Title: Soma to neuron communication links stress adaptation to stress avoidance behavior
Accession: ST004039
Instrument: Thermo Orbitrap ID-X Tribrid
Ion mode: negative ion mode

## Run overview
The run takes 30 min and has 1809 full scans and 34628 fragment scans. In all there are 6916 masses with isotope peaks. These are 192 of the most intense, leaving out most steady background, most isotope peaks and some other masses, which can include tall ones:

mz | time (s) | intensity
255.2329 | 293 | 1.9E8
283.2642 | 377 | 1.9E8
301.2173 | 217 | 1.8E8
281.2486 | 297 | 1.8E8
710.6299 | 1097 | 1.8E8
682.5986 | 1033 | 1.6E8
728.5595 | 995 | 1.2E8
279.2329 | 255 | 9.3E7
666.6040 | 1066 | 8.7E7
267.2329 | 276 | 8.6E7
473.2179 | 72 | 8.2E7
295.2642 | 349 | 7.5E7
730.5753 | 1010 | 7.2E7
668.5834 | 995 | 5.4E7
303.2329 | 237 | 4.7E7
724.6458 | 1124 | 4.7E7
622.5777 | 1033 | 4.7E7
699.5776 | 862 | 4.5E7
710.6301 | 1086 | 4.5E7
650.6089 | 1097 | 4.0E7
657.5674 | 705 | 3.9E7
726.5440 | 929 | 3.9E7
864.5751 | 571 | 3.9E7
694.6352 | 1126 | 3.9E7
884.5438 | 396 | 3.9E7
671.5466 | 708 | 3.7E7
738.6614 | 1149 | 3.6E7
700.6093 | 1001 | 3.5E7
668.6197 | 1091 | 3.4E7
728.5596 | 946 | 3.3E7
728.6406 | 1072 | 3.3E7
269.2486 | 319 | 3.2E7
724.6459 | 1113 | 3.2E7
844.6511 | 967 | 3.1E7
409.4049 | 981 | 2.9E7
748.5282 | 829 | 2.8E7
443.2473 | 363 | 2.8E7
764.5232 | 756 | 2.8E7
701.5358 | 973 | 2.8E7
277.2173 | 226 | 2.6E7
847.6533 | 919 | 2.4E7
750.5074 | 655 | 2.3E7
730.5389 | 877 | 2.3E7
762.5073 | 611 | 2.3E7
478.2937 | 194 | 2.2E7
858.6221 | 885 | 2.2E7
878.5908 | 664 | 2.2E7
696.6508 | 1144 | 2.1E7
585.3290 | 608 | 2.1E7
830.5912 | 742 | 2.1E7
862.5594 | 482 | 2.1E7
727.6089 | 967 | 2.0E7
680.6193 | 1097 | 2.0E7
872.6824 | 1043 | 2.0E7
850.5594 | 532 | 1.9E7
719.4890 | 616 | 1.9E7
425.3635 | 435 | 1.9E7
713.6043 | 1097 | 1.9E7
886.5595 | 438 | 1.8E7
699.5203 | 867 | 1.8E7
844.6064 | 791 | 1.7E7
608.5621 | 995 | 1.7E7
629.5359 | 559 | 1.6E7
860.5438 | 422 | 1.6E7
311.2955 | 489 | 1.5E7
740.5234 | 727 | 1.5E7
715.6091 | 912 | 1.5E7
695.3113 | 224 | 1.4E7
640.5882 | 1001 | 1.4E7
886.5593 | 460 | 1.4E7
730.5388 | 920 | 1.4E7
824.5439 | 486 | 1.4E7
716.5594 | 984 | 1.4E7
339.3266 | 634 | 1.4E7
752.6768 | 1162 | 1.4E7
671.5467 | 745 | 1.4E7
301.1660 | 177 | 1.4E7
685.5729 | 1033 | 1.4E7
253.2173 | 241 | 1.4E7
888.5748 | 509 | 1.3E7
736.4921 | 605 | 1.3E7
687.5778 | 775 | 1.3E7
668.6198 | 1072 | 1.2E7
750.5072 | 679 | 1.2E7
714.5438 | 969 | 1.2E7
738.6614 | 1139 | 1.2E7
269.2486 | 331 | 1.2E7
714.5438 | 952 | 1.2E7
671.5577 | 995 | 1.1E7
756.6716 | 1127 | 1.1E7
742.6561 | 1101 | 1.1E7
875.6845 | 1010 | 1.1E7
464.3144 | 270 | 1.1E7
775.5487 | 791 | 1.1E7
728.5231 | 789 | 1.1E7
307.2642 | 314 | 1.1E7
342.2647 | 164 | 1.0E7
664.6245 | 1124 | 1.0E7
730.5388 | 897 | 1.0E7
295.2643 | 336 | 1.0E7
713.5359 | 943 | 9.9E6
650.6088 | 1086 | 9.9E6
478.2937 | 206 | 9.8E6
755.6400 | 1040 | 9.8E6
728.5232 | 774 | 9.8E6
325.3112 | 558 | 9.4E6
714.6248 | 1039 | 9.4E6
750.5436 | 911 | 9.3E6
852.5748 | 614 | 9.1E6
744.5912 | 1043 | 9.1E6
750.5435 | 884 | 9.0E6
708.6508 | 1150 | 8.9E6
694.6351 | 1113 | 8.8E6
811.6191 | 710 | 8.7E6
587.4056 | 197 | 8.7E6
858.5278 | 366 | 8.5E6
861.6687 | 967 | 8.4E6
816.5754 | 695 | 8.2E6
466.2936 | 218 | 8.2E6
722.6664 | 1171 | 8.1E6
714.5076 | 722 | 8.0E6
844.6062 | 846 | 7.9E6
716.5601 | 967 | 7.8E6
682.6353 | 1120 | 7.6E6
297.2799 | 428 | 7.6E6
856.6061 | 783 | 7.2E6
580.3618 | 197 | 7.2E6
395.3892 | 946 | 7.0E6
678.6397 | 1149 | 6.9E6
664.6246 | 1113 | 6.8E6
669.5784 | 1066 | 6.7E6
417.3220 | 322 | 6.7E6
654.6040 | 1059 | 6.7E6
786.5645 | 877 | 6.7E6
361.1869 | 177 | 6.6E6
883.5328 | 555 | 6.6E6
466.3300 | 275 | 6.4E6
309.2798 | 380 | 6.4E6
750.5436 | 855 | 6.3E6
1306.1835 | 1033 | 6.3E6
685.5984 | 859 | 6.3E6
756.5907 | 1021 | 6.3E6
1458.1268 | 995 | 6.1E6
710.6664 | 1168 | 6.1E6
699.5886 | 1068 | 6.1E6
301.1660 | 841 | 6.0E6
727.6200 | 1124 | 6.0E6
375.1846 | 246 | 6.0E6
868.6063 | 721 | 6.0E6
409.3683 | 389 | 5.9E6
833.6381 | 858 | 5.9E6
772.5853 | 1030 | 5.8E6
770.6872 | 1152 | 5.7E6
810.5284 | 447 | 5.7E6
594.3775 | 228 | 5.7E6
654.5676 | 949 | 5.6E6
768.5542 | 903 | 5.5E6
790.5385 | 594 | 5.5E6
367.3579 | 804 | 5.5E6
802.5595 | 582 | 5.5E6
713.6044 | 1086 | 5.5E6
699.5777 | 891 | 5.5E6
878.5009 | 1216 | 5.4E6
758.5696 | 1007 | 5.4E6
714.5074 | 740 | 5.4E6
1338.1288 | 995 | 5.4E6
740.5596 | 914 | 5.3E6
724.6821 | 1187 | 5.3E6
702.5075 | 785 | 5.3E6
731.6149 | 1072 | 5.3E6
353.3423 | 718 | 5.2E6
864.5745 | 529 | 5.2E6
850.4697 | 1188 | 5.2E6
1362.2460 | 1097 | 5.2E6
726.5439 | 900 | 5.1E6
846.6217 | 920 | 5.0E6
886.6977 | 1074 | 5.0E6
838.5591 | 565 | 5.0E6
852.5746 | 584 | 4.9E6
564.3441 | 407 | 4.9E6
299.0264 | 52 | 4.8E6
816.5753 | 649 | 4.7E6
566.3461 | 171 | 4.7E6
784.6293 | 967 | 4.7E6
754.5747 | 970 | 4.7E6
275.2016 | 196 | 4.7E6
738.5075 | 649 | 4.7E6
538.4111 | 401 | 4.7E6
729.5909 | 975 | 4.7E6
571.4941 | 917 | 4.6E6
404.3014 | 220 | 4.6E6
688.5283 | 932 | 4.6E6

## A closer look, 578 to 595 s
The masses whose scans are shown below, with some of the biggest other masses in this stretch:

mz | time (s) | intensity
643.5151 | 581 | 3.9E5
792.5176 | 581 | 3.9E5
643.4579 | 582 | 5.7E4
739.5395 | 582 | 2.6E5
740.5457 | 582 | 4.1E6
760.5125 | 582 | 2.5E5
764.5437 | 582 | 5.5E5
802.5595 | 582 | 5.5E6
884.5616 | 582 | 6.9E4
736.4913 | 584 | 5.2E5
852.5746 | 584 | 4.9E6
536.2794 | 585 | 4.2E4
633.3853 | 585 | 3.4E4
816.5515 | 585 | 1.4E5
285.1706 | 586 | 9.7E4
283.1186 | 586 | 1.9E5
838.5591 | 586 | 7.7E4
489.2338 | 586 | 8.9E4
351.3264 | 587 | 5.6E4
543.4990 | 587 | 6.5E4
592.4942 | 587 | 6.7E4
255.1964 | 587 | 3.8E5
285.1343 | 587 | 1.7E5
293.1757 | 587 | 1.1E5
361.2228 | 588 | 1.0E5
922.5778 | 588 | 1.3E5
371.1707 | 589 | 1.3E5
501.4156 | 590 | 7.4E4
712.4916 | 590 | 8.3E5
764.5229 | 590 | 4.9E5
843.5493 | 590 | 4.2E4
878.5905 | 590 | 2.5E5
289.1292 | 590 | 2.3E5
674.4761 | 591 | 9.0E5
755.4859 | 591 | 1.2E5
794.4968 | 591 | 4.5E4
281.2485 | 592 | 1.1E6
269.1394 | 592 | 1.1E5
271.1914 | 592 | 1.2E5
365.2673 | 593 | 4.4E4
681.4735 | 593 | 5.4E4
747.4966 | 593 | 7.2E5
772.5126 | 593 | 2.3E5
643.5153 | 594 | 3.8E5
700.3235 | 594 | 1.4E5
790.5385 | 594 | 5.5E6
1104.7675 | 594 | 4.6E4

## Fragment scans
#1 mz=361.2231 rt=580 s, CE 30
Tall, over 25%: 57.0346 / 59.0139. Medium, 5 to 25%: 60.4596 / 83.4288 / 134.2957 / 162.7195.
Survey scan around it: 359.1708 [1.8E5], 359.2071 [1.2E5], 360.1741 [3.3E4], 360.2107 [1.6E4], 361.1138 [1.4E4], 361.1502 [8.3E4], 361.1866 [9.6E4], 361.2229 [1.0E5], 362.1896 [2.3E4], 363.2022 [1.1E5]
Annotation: Composition C18H33O7-; not identified further. The spectrum may be mixed.
Peak assignments:
  m/z 57.0346 C3H5O-
  m/z 59.0139 C2H3O2-

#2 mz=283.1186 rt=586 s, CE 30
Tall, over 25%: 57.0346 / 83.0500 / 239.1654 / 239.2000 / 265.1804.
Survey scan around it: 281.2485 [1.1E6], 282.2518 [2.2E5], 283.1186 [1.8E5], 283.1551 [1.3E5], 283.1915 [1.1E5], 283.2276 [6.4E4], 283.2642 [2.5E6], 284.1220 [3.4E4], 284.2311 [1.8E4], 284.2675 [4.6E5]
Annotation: Tentative composition C14H19O6-. A better scan would help confirm this. The spectrum may be mixed.

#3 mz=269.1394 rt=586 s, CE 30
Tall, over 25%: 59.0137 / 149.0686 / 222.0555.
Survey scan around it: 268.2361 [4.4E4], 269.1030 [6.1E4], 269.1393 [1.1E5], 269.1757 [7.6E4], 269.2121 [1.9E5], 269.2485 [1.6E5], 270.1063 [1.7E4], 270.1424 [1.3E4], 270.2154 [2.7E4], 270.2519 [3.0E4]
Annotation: Tentative composition C14H21O5-. A better scan would help confirm this. The spectrum may be mixed.

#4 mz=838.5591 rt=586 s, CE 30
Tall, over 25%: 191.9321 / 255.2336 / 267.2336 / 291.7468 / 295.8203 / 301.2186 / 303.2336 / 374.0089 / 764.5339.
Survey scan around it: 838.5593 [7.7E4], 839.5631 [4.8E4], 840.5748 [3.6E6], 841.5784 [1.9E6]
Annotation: Likely formula C45H80NO8P ([M+HCOO]-, ion C46H81NO10P-). Class: Glycerophospholipids.
Peak assignments:
  m/z 255.2336 C16H31O2-
  m/z 267.2336 C17H31O2-
  m/z 303.2336 C20H31O2-

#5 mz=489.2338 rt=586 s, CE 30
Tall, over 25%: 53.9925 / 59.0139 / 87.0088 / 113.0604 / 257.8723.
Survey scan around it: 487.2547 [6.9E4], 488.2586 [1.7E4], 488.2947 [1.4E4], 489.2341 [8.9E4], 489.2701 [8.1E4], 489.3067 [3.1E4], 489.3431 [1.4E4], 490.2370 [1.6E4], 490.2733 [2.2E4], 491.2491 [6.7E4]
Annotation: Tentative composition C23H37O11-. A better scan would help confirm this. The spectrum may be mixed.
Peak assignments:
  m/z 59.0139 C2H3O2-
  m/z 87.0088 C3H3O3-
  m/z 113.0604 C6H9O2-

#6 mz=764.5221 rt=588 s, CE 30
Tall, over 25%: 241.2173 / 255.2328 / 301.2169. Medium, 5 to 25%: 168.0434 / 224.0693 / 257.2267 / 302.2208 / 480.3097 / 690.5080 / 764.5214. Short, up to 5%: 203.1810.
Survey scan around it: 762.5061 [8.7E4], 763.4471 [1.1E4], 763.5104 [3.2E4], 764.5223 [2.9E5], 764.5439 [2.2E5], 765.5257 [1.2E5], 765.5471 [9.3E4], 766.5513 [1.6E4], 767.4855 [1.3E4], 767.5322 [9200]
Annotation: [M-H]- of C43H76NO8P; a weak lead is CCC=CCC=CCC=CCC=CCC=CCCCC(=O)OCC(COP(=O)(O)OCCN(C)C)OC(=O)CCCCCCCCCCCCCCC or something close to it. Class: Glycerophospholipids.
Candidates for C43H76NO8P [M-H]-, with the chance of each:
  CCC=CCC=CCC=CCC=CCC=CCCCC(=O)OC(COC(=O)CCCCCCCCCCCCCCC)COP(=O)(O)OCCN(C)C, p=0.18
  CCC=CCC=CCC=CCC=CCC=CCCCC(=O)OCC(COP(=O)(O)OCCN(C)C)OC(=O)CCCCCCCCCCCCCCC, p=0.18
  CCC=CCC=CCC=CCC=CCCCCC(=O)OCC(COP(=O)(O)OCCN(C)C)OC(=O)CCCCCCCC=CCCCCCCCC, p=0.03
  none of these, p=0.61
Peak assignments:
  m/z 168.0434 C4H11NO4P-
  m/z 203.1810 C15H23-
  m/z 224.0693 C7H15NO5P-
  m/z 241.2173 C15H29O2-
  m/z 255.2328 C16H31O2-
  m/z 257.2267 C19H29-
  m/z 301.2169 C20H29O2-
  m/z 480.3097 C23H47NO7P-
  m/z 764.5214 C43H75NO8P- (precursor)

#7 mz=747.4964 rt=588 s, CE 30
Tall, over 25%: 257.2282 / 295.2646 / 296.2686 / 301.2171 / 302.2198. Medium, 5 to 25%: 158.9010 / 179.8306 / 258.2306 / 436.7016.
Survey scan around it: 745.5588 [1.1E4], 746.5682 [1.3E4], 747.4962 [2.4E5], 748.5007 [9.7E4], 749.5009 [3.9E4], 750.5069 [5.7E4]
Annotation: Tentative composition C43H72O8P-. A better scan would help confirm this.

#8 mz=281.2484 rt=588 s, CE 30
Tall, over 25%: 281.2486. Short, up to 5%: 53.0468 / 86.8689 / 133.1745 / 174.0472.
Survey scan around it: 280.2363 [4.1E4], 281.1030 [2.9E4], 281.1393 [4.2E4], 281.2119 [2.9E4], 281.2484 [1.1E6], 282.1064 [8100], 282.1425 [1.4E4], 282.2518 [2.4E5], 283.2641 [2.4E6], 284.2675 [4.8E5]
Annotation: Tentative composition C18H33O2-. May be an in-source fragment.

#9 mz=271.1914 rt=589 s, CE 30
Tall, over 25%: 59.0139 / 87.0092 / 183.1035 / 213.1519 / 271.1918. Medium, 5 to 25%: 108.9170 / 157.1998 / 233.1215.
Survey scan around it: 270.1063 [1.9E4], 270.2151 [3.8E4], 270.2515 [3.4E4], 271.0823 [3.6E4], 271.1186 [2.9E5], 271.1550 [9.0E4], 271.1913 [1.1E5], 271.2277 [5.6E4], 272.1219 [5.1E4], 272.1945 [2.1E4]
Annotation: Composition C15H27O4-; not identified further. A better scan would help confirm this. The spectrum may be mixed.
Peak assignments:
  m/z 59.0139 C2H3O2-
  m/z 87.0092 C3H3O3-
  m/z 183.1035 C10H15O3- (C5H12O lost)
  m/z 271.1918 C15H27O4- (precursor)

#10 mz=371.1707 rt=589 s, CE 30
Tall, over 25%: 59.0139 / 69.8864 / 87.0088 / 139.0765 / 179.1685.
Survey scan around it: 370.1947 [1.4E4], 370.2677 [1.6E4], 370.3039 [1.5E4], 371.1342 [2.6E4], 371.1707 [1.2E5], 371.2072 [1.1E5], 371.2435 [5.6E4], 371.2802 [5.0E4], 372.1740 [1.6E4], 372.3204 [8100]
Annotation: Composition C18H27O8-; not identified further. A better scan would help confirm this. The spectrum may be mixed.
Peak assignments:
  m/z 59.0139 C2H3O2-
  m/z 87.0088 C3H3O3-
  m/z 139.0765 C8H11O2-

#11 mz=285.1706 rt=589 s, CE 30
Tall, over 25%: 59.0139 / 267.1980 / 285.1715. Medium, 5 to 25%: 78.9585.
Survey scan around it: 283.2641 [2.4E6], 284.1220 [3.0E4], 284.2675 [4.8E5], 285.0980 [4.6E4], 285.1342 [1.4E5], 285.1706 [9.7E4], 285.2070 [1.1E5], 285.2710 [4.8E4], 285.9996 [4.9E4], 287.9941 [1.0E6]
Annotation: Tentative composition C15H25O5-. The spectrum may be mixed.
Peak assignments:
  m/z 59.0139 C2H3O2-
  m/z 285.1715 C15H25O5- (precursor)

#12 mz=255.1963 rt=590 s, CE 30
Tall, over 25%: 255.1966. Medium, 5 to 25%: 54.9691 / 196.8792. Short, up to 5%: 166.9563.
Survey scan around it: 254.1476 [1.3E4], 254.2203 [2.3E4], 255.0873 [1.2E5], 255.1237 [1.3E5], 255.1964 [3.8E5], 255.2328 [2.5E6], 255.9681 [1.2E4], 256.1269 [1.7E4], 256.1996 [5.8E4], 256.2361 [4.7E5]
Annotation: Tentative composition C15H27O3-. The spectrum may be mixed.

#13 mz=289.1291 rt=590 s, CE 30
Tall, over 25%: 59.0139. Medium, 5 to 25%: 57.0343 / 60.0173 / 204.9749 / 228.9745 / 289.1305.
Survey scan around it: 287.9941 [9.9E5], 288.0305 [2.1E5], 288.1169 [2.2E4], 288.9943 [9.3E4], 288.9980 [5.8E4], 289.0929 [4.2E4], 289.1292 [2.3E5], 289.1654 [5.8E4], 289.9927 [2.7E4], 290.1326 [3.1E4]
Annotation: Composition C13H21O7-; not identified further. A better scan would help confirm this. The spectrum may be mixed.
Peak assignments:
  m/z 57.0343 C3H5O-
  m/z 59.0139 C2H3O2-
  m/z 289.1305 C13H21O7- (precursor)

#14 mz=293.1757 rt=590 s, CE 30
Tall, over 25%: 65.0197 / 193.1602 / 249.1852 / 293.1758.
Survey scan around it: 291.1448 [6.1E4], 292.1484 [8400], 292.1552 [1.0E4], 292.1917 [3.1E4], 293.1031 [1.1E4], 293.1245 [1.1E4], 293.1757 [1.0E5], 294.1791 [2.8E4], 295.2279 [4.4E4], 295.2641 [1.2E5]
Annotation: Likely formula C17H26O4 ([M-H]-, ion C17H25O4-).
Peak assignments:
  m/z 193.1602 C13H21O-
  m/z 249.1852 C16H25O2- (CO2 lost)
  m/z 293.1758 C17H25O4- (precursor)

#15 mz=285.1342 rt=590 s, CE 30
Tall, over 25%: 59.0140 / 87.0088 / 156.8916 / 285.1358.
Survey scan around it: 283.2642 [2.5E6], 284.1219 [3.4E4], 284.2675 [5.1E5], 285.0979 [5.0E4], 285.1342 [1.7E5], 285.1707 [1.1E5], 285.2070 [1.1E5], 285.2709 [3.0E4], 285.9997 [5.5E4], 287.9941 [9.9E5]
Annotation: Likely formula C14H22O6 ([M-H]-, ion C14H21O6-). The spectrum may be mixed.
Peak assignments:
  m/z 59.0140 C2H3O2-
  m/z 87.0088 C3H3O3-
  m/z 285.1358 C14H21O6- (precursor)

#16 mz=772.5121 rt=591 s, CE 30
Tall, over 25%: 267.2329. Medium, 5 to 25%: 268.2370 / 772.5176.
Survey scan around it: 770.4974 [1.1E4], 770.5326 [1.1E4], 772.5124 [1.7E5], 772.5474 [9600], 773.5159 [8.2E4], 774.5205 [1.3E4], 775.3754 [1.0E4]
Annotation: Tentative composition C41H75NO10P-. Class: Glycerophospholipids. A better scan would help confirm this.
Peak assignments:
  m/z 267.2329 C17H31O2-
  m/z 772.5176 C41H75NO10P- (precursor)

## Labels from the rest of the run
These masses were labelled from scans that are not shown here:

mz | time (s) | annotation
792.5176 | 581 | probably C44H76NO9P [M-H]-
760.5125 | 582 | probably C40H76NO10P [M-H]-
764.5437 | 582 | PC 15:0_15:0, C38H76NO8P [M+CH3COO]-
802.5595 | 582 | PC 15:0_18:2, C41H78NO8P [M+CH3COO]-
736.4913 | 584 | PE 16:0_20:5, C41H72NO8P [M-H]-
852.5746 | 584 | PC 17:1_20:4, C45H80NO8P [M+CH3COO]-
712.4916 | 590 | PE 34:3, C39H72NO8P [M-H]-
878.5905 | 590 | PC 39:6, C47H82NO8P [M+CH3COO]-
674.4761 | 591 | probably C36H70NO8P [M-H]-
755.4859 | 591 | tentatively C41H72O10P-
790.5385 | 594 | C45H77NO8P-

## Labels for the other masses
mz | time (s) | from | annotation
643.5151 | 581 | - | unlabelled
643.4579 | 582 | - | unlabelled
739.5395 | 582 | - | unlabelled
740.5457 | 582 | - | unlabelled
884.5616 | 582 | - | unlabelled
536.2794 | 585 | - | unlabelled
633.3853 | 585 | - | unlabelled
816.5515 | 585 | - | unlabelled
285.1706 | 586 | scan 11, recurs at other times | tentatively C15H25O5- (the spectrum may be mixed) (perhaps background, or a peak's tail)
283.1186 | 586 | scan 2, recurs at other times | tentatively C14H19O6- (the spectrum may be mixed) (perhaps background, or a peak's tail)
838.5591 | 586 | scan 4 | probably C45H80NO8P [M+HCOO]-
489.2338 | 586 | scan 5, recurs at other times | tentatively C23H37O11- (the spectrum may be mixed) (perhaps background, or a peak's tail)
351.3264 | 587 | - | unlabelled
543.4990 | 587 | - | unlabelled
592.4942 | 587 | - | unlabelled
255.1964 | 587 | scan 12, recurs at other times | tentatively C15H27O3- (the spectrum may be mixed) (perhaps background, or a peak's tail)
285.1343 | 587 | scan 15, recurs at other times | probably C14H22O6 [M-H]- (the spectrum may be mixed) (perhaps background, or a peak's tail)
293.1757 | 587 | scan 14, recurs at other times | probably C17H26O4 [M-H]- (perhaps background, or a peak's tail)
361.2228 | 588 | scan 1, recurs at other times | C18H33O7- (the spectrum may be mixed) (perhaps background, or a peak's tail)
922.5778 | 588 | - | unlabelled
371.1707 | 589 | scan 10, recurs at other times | probably C18H27O8- (the spectrum may be mixed) (perhaps background, or a peak's tail)
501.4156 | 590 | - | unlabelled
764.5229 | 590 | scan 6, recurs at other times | tentatively CCC=CCC=CCC=CCC=CCC=CCCCC(=O)OCC(COP(=O)(O)OCCN(C)C)OC(=O)CCCCCCCCCCCCCCC or an isomer, C43H76NO8P [M-H]- (perhaps background, or a peak's tail)
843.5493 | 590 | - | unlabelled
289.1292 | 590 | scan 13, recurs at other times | probably C13H21O7- (the spectrum may be mixed) (perhaps background, or a peak's tail)
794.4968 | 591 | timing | probably [M-H+CH3COONa]- of the molecule that gives 712.4916 (PE 34:3)
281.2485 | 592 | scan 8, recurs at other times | tentatively C18H33O2- (perhaps background, or a peak's tail)
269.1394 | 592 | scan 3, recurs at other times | tentatively C14H21O5- (the spectrum may be mixed) (perhaps background, or a peak's tail)
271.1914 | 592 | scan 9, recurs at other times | probably C15H27O4- (the spectrum may be mixed) (perhaps background, or a peak's tail)
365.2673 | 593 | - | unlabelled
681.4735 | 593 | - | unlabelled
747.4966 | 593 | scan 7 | tentatively C43H72O8P-
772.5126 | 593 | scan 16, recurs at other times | tentatively C41H75NO10P- (perhaps background, or a peak's tail)
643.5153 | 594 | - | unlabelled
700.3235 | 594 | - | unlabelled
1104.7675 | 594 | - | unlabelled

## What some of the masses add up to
- At 590 s, 2 masses probably come from one molecule, PE 34:3 (C39H72NO8P): 712.4916 [M-H]- and 794.4968 [M-H+CH3COONa]-.